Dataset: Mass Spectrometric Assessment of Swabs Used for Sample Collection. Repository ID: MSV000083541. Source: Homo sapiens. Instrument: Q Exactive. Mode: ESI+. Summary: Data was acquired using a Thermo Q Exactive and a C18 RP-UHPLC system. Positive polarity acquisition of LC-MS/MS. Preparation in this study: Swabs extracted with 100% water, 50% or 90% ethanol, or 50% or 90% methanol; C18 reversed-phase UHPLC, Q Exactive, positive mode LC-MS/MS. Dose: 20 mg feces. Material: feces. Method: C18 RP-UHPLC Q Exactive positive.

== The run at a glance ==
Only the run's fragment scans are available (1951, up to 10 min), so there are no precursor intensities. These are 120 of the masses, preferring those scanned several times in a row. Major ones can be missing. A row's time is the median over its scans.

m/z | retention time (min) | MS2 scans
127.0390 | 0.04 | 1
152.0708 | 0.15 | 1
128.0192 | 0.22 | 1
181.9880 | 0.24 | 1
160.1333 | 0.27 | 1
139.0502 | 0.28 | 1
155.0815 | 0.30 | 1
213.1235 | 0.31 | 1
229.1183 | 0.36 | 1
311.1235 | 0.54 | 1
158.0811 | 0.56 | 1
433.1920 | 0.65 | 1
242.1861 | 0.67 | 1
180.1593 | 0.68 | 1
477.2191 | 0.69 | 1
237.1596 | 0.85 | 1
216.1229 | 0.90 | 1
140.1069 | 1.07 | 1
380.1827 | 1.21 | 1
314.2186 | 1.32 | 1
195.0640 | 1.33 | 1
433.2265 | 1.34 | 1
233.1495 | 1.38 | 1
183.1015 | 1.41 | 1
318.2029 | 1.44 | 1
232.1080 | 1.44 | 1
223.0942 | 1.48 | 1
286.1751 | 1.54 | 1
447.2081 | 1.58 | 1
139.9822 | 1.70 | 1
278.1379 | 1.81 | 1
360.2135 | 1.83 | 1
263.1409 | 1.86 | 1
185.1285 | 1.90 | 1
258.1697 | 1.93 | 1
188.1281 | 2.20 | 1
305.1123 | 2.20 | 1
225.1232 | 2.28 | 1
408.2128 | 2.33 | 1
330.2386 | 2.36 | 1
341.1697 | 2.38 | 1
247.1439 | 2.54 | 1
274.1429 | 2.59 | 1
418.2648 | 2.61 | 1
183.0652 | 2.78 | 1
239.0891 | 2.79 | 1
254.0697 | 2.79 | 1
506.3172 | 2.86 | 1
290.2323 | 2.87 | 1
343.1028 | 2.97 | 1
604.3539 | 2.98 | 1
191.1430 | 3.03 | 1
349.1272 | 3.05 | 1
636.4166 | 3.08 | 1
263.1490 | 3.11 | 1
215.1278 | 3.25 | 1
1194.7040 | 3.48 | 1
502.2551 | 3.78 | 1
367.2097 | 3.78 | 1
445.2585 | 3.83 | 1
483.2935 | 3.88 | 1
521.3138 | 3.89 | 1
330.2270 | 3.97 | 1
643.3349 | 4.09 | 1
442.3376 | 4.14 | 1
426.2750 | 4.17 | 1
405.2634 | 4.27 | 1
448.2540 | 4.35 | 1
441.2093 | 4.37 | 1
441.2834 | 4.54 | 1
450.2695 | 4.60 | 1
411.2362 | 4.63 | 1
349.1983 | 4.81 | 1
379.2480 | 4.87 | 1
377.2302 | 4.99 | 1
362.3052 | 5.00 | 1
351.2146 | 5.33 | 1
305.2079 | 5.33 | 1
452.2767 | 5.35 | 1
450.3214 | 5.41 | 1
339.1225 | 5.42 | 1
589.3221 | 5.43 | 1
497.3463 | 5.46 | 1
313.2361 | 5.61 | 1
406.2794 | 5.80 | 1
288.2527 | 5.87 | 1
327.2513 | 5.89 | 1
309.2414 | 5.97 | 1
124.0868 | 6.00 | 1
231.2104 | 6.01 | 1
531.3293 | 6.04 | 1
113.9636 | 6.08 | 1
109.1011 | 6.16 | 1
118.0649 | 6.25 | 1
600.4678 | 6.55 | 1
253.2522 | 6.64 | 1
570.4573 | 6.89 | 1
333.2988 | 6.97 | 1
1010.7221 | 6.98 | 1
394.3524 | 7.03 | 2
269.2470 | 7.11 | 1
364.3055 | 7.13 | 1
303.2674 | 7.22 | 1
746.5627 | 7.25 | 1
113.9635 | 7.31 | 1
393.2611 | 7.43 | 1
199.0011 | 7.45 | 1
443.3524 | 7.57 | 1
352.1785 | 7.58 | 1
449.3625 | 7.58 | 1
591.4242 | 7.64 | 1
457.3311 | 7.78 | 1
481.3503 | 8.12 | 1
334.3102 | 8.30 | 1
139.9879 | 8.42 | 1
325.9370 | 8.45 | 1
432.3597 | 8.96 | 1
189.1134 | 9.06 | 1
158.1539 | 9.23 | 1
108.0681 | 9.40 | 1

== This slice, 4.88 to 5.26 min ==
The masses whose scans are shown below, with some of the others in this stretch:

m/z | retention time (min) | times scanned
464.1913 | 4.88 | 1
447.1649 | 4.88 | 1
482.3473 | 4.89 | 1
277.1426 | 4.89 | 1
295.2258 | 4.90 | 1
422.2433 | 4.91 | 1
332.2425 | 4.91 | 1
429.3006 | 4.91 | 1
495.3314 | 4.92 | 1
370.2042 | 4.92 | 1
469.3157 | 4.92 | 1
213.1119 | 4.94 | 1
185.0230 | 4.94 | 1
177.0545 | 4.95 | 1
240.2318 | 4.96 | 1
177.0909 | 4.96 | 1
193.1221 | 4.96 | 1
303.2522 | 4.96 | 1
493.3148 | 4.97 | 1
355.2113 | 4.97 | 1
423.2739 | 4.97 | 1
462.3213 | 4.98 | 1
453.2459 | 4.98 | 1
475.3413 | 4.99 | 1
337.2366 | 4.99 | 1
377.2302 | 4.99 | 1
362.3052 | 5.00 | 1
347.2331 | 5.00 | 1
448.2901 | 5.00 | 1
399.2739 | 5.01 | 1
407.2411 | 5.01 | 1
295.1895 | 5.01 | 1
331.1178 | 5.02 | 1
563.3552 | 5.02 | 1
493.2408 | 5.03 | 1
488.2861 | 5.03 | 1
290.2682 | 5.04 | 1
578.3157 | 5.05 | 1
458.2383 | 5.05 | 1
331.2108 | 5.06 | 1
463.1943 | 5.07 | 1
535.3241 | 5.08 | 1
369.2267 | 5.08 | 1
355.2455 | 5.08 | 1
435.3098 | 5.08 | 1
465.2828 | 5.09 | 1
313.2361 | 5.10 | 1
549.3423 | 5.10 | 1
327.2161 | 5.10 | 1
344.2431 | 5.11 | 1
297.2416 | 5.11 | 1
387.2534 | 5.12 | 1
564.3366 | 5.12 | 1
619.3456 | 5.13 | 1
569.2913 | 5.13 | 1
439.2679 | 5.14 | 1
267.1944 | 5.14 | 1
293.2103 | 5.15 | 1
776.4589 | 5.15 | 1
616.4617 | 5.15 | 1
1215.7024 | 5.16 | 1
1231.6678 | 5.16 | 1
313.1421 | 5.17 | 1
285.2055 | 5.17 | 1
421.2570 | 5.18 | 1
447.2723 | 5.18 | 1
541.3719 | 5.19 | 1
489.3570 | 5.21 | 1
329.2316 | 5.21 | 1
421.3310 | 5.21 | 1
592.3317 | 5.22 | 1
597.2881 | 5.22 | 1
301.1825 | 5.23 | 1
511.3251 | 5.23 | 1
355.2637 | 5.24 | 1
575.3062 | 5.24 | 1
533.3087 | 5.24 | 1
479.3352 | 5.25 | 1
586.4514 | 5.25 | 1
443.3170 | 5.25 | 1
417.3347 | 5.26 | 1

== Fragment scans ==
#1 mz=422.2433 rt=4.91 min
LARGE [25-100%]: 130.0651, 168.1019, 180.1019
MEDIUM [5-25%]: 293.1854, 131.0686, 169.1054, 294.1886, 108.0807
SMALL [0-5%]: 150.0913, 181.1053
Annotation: Ion C25H32N3O3+, likely [M+H]+ of C25H31N3O3; structure open.
Annotated peaks:
108.0807: C7H10N+
130.0651: C9H8N+
150.0913: C9H12NO+
168.1019: C9H14NO2+
180.1019: C10H14NO2+
293.1854: C16H25N2O3+ (loss of C9H7N)

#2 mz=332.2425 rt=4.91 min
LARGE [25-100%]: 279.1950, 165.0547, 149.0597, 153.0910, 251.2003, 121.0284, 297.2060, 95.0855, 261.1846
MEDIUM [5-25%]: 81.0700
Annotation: [M+NH4]+ of C17H30O5; a weak lead is 5-oxoheptadecanedioic acid, O=C(O)CCCCCCCCCCCC(=O)CCCC(=O)O or something close to it. Likely class: Fatty Acyls.
Annotated peaks:
81.0700: C6H9+
95.0855: C7H11+
121.0284: C7H5O2+
149.0597: C9H9O2+
153.0910: C9H13O2+
165.0547: C9H9O3+
251.2003: C16H27O2+
261.1846: C17H25O2+
279.1950: C17H27O3+ (loss of 2 H2O + NH3)
297.2060: C17H29O4+ (loss of H2O + NH3)

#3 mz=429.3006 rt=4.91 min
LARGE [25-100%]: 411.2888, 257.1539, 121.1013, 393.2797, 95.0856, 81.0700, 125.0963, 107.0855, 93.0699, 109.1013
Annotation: Ion formula C27H41O4+; adduct and structure open.
Annotated peaks:
81.0700: C6H9+
93.0699: C7H9+
95.0856: C7H11+
107.0855: C8H11+
109.1013: C8H13+
121.1013: C9H13+
125.0963: C8H13O+
257.1539: C17H21O2+ (loss of C10H20O2)
393.2797: C27H37O2+ (loss of 2 H2O)
411.2888: C27H39O3+ (loss of H2O)

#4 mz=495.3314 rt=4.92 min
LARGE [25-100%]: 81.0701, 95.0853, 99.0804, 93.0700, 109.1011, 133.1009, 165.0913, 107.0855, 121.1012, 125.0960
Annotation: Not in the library, but it fragments like carbenoxolone (CC1(C(=O)O)CCC2(C)CCC3(C)C(=CC(=O)C4C5(C)CCC(OC(=O)CCC(=O)O)C(C)(C)C5CCC43C)C2C1) offset by -76.0313 = -C6H4. That gives C28H46O7 ([M+H]+). Treat the relationship as a lead only.
Annotated peaks:
81.0701: C6H9+
93.0700: C7H9+
95.0853: C7H11+
99.0804: C6H11O+
107.0855: C8H11+
109.1011: C8H13+
121.1012: C9H13+
133.1009: C10H13+

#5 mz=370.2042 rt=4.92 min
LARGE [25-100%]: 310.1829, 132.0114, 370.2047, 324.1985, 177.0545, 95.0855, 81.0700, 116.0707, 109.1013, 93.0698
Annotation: Ion C19H32NO4S+, likely [M+H]+ of C19H31NO4S; structure open.
Annotated peaks:
81.0700: C6H9+
93.0698: C7H9+
95.0855: C7H11+
109.1013: C8H13+
116.0707: C5H10NO2+
132.0114: C4H6NO2S+
177.0545: C10H9O3+
310.1829: C17H28NO2S+ (loss of C2H4O2)
324.1985: C18H30NO2S+ (loss of CH2O2)
370.2047: precursor

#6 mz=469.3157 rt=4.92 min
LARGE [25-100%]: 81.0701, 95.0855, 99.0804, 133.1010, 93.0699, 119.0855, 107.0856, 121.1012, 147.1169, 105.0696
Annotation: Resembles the [M+H]+ spectrum of Ecdysterone (CC(C)(O)CCC(O)C(C)(O)C1CCC2(O)C3=CC(=O)C4CC(O)C(O)CC4(C)C3CCC12C, m/z 481.3160); the precursor differs by -C. That gives C26H44O7 ([M+H]+). The scaffold is a hypothesis.
Annotated peaks:
81.0701: C6H9+
93.0699: C7H9+
95.0855: C7H11+
99.0804: C6H11O+
105.0696: C8H9+
107.0856: C8H11+
119.0855: C9H11+
121.1012: C9H13+
133.1010: C10H13+
147.1169: C11H15+

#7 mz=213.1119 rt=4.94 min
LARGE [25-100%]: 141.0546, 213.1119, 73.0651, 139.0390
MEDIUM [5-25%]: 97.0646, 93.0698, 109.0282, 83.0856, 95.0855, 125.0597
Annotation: Tentative composition C11H17O4+.
Annotated peaks:
73.0651: C4H9O+ (loss of C7H8O3)
83.0856: C6H11+ (loss of C5H6O4)
93.0698: C7H9+ (loss of C4H8O4)
95.0855: C7H11+ (loss of C4H6O4)
97.0646: C6H9O+ (loss of C5H8O3)
109.0282: C6H5O2+ (loss of C5H12O2)
125.0597: C7H9O2+ (loss of C4H8O2)
139.0390: C7H7O3+ (loss of C4H10O)
141.0546: C7H9O3+ (loss of C4H8O)
213.1119: precursor

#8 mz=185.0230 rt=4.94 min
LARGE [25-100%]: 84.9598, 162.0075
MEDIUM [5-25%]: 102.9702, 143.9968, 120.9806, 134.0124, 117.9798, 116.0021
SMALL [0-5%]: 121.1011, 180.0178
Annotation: Probably not a sample metabolite as such: calcium adduct ion, CaC5H9N2O3+.

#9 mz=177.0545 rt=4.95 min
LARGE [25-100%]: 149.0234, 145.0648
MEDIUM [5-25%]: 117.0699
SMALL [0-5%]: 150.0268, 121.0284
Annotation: Ion formula C10H9O3+; adduct and structure open.
Annotated peaks:
149.0234: C8H5O3+ (loss of C2H4)

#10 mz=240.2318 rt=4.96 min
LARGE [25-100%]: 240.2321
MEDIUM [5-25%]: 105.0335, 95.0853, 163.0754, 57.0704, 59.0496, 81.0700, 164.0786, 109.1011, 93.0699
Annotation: Tentative composition C15H30NO+.
Annotated peaks:
57.0704: C4H9+ (loss of C11H21NO)
59.0496: C3H7O+ (loss of C12H23N)
81.0700: C6H9+ (loss of C9H21NO)
93.0699: C7H9+
95.0853: C7H11+ (loss of C8H19NO)
109.1011: C8H13+ (loss of C7H17NO)
240.2321: precursor

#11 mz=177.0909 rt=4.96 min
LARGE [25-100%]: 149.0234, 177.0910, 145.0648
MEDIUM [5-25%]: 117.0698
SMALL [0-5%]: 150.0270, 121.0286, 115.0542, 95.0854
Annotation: Ion formula C11H13O2+; adduct and structure open.

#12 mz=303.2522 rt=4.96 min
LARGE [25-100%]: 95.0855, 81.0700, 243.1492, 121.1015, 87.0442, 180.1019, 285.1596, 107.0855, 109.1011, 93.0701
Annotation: Ion C17H35O4+, likely [M+H]+ of C17H34O4; structure open.
Annotated peaks:
81.0700: C6H9+
87.0442: C4H7O2+
93.0701: C7H9+
95.0855: C7H11+
107.0855: C8H11+
109.1011: C8H13+
121.1015: C9H13+

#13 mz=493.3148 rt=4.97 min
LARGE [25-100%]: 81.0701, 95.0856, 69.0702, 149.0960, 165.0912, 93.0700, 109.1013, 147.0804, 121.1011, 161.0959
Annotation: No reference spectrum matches. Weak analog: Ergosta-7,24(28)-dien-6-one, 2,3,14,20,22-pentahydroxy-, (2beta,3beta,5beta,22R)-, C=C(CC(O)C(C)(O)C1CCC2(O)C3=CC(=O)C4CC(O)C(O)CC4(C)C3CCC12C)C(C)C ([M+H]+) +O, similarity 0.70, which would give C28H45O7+. Tentative formulas, best first: C28H45O7+, score 0.89. Assuming C28H45O7+: assigned product ions: 165.0912 C10H13O2+, 161.0959 C11H13O+, 149.0960 C10H13O+, 147.0804 C10H11O+, 121.1011 C9H13+, 109.1013 C8H13+, 95.0856 C7H11+, 93.0700 C7H9+, 81.0701 C6H9+, 69.0702 C5H9+.

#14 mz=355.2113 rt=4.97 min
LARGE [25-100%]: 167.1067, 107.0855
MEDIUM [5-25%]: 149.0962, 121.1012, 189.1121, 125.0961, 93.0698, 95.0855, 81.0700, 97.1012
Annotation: Ion C19H31O6+, likely [M+H]+ of C19H30O6; structure open.
Annotated peaks:
81.0700: C6H9+
93.0698: C7H9+
95.0855: C7H11+
97.1012: C7H13+
107.0855: C8H11+
121.1012: C9H13+
125.0961: C8H13O+
149.0962: C10H13O+
167.1067: C10H15O2+ (loss of C9H16O4)
189.1121: C9H17O4+ (loss of C10H14O2)

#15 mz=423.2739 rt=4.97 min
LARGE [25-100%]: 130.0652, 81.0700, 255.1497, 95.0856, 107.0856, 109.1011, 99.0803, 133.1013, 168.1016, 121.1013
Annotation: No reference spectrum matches. No confident formula. Fragments with one fitting formula: 133.1013 C10H13+, 130.0652 C9H8N+, 121.1013 C9H13+, 109.1011 C8H13+, 107.0856 C8H11+, 95.0856 C7H11+, 81.0700 C6H9+. Often a marker: 130.0652 (indole methylene); isomers are possible.

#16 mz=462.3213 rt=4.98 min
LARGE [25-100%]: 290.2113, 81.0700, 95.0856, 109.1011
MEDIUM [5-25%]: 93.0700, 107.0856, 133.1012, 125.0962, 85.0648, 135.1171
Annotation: Tentative composition C27H44NO5+.
Annotated peaks:
81.0700: C6H9+
85.0648: C5H9O+
93.0700: C7H9+
95.0856: C7H11+
107.0856: C8H11+
109.1011: C8H13+
125.0962: C8H13O+
133.1012: C10H13+
135.1171: C10H15+
290.2113: C18H28NO2+ (loss of C9H16O3)

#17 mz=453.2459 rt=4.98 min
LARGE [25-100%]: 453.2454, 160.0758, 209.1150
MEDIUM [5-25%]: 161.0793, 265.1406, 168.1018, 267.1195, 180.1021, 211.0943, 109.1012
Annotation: Ion formula C22H38NaO8+; adduct and structure open. Another ion of the same compound would help confirm this.

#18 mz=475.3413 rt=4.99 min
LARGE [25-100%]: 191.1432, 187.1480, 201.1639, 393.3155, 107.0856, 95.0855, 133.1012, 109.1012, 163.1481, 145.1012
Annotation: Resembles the [M+H]+ spectrum of a known compound (CC(C(O)C=CC(C)(C)O)C1CCC2(C)C3C(=O)C=C4C(CCC(O)C4(C)C)C3(C)CCC12C, m/z 473.3625); the precursor differs by +O -CH2. Likely C29H46O5, observed as [M+H]+. The scaffold is a hypothesis.
Annotated peaks:
95.0855: C7H11+
107.0856: C8H11+
109.1012: C8H13+
133.1012: C10H13+
145.1012: C11H13+
163.1481: C12H19+
187.1480: C14H19+
191.1432: C13H19O+
201.1639: C15H21+

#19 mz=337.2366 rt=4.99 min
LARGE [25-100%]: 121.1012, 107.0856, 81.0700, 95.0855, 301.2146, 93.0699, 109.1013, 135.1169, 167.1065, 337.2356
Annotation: Ion formula C20H33O4+; adduct and structure open.
Annotated peaks:
81.0700: C6H9+
93.0699: C7H9+
95.0855: C7H11+
107.0856: C8H11+
109.1013: C8H13+
121.1012: C9H13+
135.1169: C10H15+
167.1065: C10H15O2+ (loss of C10H18O2)
301.2146: C20H29O2+ (loss of 2 H2O)
337.2356: precursor

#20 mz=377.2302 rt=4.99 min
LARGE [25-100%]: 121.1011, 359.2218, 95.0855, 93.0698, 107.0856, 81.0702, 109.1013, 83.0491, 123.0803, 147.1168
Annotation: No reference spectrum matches. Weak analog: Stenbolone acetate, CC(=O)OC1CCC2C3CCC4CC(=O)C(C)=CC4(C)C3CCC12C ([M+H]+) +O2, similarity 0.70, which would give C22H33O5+. Tentative formulas, best first: C22H33O5+, score 0.81. Assuming C22H33O5+: assigned product ions: 359.2218 C22H31O4+, 147.1168 C11H15+, 123.0803 C8H11O+, 121.1011 C9H13+, 109.1013 C8H13+, 107.0856 C8H11+, 95.0855 C7H11+, 93.0698 C7H9+, 83.0491 C5H7O+, 81.0702 C6H9+.

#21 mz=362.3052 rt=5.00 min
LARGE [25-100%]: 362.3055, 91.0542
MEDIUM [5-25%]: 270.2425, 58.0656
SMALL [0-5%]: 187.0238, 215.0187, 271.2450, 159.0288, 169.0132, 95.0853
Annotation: [M]+ of C23H40NO2; probably C[N+](C)(CCCCCCCCCCCCCC(=O)O)Cc1ccccc1 or a near isomer. Likely class: Benzene and substituted derivatives.
Annotated peaks:
58.0656: C3H8N+
91.0542: C7H7+
270.2425: C16H32NO2+ (loss of C7H8)
362.3055: precursor

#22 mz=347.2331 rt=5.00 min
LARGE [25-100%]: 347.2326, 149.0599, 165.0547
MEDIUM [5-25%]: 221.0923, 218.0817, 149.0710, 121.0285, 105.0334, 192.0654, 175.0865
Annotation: Ion C20H31N2O3+, likely [M+H]+ of C20H30N2O3; structure open.
Annotated peaks:
105.0334: C7H5O+
121.0285: C7H5O2+
149.0599: C9H9O2+ (loss of C11H22N2O)
149.0710: C8H9N2O+ (loss of C12H22O2)
165.0547: C9H9O3+ (loss of C11H22N2)
175.0865: C10H11N2O+ (loss of C10H20O2)
192.0654: C10H10NO3+ (loss of C10H21N)
218.0817: C12H12NO3+ (loss of C8H19N)
221.0923: C11H13N2O3+ (loss of C9H18)
347.2326: precursor

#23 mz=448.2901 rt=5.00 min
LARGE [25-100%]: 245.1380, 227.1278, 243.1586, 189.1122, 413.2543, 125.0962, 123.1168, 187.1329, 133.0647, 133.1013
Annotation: Tentative composition C22H42NO8+.
Annotated peaks:
123.1168: C9H15+
125.0962: C8H13O+
133.0647: C9H9O+
133.1013: C10H13+
187.1329: C10H19O3+
189.1122: C9H17O4+
227.1278: C12H19O4+
243.1586: C13H23O4+
245.1380: C12H21O5+
413.2543: C22H37O7+ (loss of H2O + NH3)

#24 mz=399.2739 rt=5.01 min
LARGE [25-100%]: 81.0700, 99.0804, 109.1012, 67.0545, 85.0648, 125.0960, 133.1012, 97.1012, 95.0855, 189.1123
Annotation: Ion C22H39O6+, likely [M+H]+ of C22H38O6; structure open.
Annotated peaks:
67.0545: C5H7+
81.0700: C6H9+
85.0648: C5H9O+
95.0855: C7H11+
97.1012: C7H13+
99.0804: C6H11O+
109.1012: C8H13+
125.0960: C8H13O+
133.1012: C10H13+
189.1123: C9H17O4+

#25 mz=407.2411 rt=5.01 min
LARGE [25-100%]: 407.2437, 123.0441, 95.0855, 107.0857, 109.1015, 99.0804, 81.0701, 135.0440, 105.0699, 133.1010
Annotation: Tentative composition C23H35O6+.
Annotated peaks:
81.0701: C6H9+
95.0855: C7H11+
99.0804: C6H11O+
105.0699: C8H9+
107.0857: C8H11+
109.1015: C8H13+
123.0441: C7H7O2+
133.1010: C10H13+
135.0440: C8H7O2+
407.2437: precursor

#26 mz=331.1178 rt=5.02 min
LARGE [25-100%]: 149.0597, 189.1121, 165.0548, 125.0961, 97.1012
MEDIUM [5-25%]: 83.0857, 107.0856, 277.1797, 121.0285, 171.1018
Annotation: Ion C18H19O6+, likely [M+H]+ of C18H18O6; structure open.
Annotated peaks:
83.0857: C6H11+
97.1012: C7H13+
107.0856: C8H11+
121.0285: C7H5O2+
125.0961: C8H13O+
149.0597: C9H9O2+ (loss of C9H10O4)
165.0548: C9H9O3+ (loss of C9H10O3)

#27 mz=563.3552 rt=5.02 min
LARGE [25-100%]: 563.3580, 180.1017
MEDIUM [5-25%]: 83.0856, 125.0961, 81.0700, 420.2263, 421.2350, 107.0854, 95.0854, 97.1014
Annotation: Ion C30H52NaO8+, likely [M+Na]+ of C30H52O8; structure open. A better scan would help confirm this.
Annotated peaks:
81.0700: C6H9+
83.0856: C6H11+
95.0854: C7H11+
97.1014: C7H13+
107.0854: C8H11+
125.0961: C8H13O+
563.3580: precursor
Ranked candidates for C30H52O8 [M+Na]+:
CC(C)(O)C=CCC(C)(O)C1CCC(C)(C2CCC(C3(C)CCC(C(C)(O)CC=CC(C)(C)OO)O3)O2)O1: 17%
none of these: 83%

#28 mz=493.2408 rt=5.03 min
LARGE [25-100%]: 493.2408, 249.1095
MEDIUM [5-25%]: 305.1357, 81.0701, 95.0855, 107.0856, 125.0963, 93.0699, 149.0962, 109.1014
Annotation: Ion C24H38NaO9+, likely [M+Na]+ of C24H38O9; structure open.
Annotated peaks:
81.0701: C6H9+
93.0699: C7H9+
95.0855: C7H11+
107.0856: C8H11+
109.1014: C8H13+
125.0963: C8H13O+
149.0962: C10H13O+
249.1095: C12H18NaO4+
305.1357: C15H22NaO5+ (loss of C9H16O4)
493.2408: precursor

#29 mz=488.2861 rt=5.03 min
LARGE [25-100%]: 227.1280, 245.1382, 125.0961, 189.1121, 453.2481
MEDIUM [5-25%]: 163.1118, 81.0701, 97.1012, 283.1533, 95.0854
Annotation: Appears at about the same time as scan 28, and the two masses fit one molecule, C24H38O9, as [M+Na]+ there and [M+NH4]+ here. That would make the ion C24H42NO9+.
Annotated peaks:
81.0701: C6H9+
95.0854: C7H11+
97.1012: C7H13+
125.0961: C8H13O+
163.1118: C11H15O+
189.1121: C9H17O4+
227.1280: C12H19O4+
245.1382: C12H21O5+
283.1533: C15H23O5+
453.2481: C24H37O8+ (loss of H2O + NH3)

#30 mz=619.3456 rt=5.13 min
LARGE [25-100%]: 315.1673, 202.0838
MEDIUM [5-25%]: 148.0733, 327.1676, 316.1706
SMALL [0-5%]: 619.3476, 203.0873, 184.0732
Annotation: Likely Stercobilinogen, CCC1C(=O)NC(Cc2[nH]c(Cc3[nH]c(CC4NC(=O)C(C)C4CC)c(C)c3CCC(=O)O)c(CCC(=O)O)c2C)C1C (C33H48N4O6, [M+Na]+).
Annotated peaks:
148.0733: C7H11NNaO+
202.0838: C10H13NNaO2+
619.3476: precursor
Ranked candidates for C33H48N4O6 [M+Na]+:
Stercobilinogen, CCC1C(=O)NC(Cc2[nH]c(Cc3[nH]c(CC4NC(=O)C(C)C4CC)c(C)c3CCC(=O)O)c(CCC(=O)O)c2C)C1C: 77%
none of these: 23%

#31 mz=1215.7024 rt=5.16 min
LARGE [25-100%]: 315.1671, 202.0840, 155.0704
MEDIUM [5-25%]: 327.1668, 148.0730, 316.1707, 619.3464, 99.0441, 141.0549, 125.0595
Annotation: Elutes with scan 30, and the two masses fit one molecule, C33H48N4O6, as [M+Na]+ there and [2M+Na]+ here. The ion is then C66H96N8NaO12+.
Annotated peaks:
99.0441: C5H7O2+
125.0595: C7H9O2+
141.0549: C7H9O3+
148.0730: C7H11NNaO+
155.0704: C8H11O3+

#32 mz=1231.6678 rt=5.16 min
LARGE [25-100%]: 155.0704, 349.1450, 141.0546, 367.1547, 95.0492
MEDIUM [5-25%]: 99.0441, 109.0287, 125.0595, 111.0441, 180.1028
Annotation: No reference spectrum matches. No confident formula. Fragments with one fitting formula: 109.0287 C6H5O2+.

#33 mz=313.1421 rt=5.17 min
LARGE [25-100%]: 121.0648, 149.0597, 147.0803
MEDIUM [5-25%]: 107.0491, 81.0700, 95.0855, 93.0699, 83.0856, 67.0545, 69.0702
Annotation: Ion C19H21O4+, likely [M+H]+ of C19H20O4; structure open.
Annotated peaks:
67.0545: C5H7+
69.0702: C5H9+
81.0700: C6H9+
83.0856: C6H11+
93.0699: C7H9+
95.0855: C7H11+
107.0491: C7H7O+
121.0648: C8H9O+ (loss of C11H12O3)
147.0803: C10H11O+ (loss of C9H10O3)
149.0597: C9H9O2+ (loss of C10H12O2)
Ranked candidates for C19H20O4 [M+H]+:
O=C(CCc1cccc(O)c1)CC(=O)CCc1cccc(O)c1 (in silico): 16%
none of these: 84%

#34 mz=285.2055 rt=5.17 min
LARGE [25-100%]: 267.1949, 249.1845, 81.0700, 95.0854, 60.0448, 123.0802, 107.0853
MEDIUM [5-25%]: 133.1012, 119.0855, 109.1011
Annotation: Ion C16H29O4+, likely [M+H]+ of C16H28O4; structure open.
Annotated peaks:
81.0700: C6H9+
95.0854: C7H11+ (loss of C9H18O4)
107.0853: C8H11+ (loss of C8H18O4)
109.1011: C8H13+ (loss of C8H16O4)
119.0855: C9H11+
123.0802: C8H11O+ (loss of C8H18O3)
133.1012: C10H13+
249.1845: C16H25O2+ (loss of 2 H2O)
267.1949: C16H27O3+ (loss of H2O)

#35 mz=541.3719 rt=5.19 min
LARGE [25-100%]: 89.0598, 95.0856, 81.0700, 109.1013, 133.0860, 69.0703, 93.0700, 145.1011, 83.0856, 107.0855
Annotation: Tentative composition C30H53O8+.
Annotated peaks:
69.0703: C5H9+
81.0700: C6H9+
83.0856: C6H11+
93.0700: C7H9+
95.0856: C7H11+
107.0855: C8H11+
109.1013: C8H13+
145.1011: C11H13+

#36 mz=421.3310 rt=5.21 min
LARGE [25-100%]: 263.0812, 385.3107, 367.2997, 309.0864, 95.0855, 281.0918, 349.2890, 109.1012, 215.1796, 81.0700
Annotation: Ion formula C26H45O4+; adduct and structure open. Likely class: Steroids and steroid derivatives.
Annotated peaks:
81.0700: C6H9+
95.0855: C7H11+
109.1012: C8H13+
215.1796: C16H23+
349.2890: C26H37+
367.2997: C26H39O+ (loss of 3 H2O)
385.3107: C26H41O2+ (loss of 2 H2O)

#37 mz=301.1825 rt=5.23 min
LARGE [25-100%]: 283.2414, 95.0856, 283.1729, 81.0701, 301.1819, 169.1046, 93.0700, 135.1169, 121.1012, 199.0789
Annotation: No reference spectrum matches. No confident formula. Losses from the precursor: H2O to 283.1729. Fragments with one fitting formula: 135.1169 C10H15+, 121.1012 C9H13+, 95.0856 C7H11+, 93.0700 C7H9+, 81.0701 C6H9+.

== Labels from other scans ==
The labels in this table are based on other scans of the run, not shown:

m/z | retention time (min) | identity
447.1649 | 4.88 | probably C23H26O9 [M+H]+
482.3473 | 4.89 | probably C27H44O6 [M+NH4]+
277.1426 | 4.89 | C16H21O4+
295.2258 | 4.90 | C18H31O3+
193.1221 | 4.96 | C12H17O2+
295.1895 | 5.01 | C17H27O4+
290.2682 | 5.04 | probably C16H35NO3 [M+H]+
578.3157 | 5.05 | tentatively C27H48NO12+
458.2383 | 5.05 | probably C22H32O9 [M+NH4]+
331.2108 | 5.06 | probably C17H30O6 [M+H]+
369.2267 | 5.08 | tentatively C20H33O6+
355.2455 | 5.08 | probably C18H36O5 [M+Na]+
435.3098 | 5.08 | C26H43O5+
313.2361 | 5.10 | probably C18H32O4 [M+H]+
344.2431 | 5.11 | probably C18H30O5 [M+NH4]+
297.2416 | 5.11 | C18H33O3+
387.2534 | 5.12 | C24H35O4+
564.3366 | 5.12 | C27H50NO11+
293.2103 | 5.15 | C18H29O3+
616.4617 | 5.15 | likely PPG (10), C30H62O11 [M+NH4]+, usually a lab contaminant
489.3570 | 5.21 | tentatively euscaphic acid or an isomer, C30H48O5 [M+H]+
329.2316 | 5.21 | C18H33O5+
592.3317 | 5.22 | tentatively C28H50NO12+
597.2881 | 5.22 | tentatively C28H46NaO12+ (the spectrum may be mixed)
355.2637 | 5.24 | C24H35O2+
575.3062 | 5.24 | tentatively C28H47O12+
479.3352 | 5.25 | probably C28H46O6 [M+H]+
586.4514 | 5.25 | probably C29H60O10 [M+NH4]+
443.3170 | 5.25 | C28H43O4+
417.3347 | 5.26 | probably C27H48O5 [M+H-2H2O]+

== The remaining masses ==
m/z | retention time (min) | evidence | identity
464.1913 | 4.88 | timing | probably [M+NH4]+ of the molecule that gives 447.1649 (C23H26O9)
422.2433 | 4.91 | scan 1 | probably C25H31N3O3 [M+H]+
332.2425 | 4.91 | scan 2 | tentatively 5-oxoheptadecanedioic acid or an isomer, C17H30O5 [M+NH4]+
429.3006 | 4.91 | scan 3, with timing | probably [M+H-2H2O]+ of the molecule that gives 482.3473 (C27H44O6)
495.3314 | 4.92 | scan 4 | probably C28H46O7 [M+H]+
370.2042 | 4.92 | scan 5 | probably C19H31NO4S [M+H]+
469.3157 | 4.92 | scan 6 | probably C26H44O7 [M+H]+
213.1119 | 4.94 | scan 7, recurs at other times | tentatively C11H17O4+ (perhaps background, or a peak's tail)
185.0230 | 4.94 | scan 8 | probably a calcium adduct ion
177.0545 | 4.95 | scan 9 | C10H9O3+
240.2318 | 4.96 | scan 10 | tentatively C15H30NO+
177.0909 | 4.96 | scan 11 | probably C11H13O2+
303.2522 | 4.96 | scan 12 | probably C17H34O4 [M+H]+
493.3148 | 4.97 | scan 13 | unknown
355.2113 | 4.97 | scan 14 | probably C19H30O6 [M+H]+
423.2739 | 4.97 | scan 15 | unknown
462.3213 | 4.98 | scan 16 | tentatively C27H44NO5+
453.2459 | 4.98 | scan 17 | probably C22H38NaO8+
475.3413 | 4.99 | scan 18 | probably C29H46O5 [M+H]+
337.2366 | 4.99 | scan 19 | C20H33O4+
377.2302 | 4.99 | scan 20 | unknown
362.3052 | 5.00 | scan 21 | likely C[N+](C)(CCCCCCCCCCCCCC(=O)O)Cc1ccccc1 or an isomer, C23H40NO2 [M]+
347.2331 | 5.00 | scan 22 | probably C20H30N2O3 [M+H]+
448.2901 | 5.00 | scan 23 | tentatively C22H42NO8+
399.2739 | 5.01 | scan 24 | probably C22H38O6 [M+H]+
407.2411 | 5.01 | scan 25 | tentatively C23H35O6+
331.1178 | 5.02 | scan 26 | probably C18H18O6 [M+H]+
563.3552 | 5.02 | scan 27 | probably C30H52O8 [M+Na]+
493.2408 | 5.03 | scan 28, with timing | probably [M+Na]+ of the molecule that gives 488.2861 (C24H38O9)
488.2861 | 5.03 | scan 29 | probably C24H38O9 [M+NH4]+
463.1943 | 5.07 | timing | probably [M+Na]+ of the molecule that gives 458.2383 (C22H32O9)
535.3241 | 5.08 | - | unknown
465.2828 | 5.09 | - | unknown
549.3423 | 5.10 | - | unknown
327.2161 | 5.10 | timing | probably [M+H]+ of the molecule that gives 344.2431 (C18H30O5)
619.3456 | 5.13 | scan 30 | likely Stercobilinogen, C33H48N4O6 [M+Na]+
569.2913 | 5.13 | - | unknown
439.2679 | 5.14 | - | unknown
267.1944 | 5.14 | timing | probably [M+H-H2O]+ of the molecule that gives 285.2055 (C16H28O4)
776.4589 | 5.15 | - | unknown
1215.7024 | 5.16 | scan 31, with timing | probably [2M+Na]+ of the molecule that gives 619.3456 (likely Stercobilinogen)
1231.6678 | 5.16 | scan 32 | unknown
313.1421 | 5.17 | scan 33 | probably C19H20O4 [M+H]+
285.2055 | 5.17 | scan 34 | probably C16H28O4 [M+H]+
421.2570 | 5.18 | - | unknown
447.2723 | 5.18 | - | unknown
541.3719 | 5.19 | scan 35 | tentatively C30H53O8+
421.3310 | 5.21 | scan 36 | C26H45O4+
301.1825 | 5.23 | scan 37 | unknown
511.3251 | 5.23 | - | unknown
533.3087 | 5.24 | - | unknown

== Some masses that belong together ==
- At 4.88 min, 2 masses probably come from one molecule, C23H26O9: 447.1649 [M+H]+ and 464.1913 [M+NH4]+.
- At 4.89 min, 2 masses probably come from one molecule, C27H44O6: 482.3473 [M+NH4]+ and 429.3006 [M+H-2H2O]+.
- At 5.03 min, 2 masses probably come from one molecule, C24H38O9: 488.2861 [M+NH4]+ and 493.2408 [M+Na]+.
- At 5.05 min, 2 masses probably come from one molecule, C22H32O9: 458.2383 [M+NH4]+ and 463.1943 [M+Na]+.
- At 5.11 min, 2 masses probably come from one molecule, C18H30O5: 344.2431 [M+NH4]+ and 327.2161 [M+H]+.
- At 5.13 min, 2 masses probably come from one molecule, likely Stercobilinogen (C33H48N4O6): 619.3456 [M+Na]+ and 1215.7024 [2M+Na]+.
- At 5.17 min, 2 masses probably come from one molecule, C16H28O4: 285.2055 [M+H]+ and 267.1944 [M+H-H2O]+.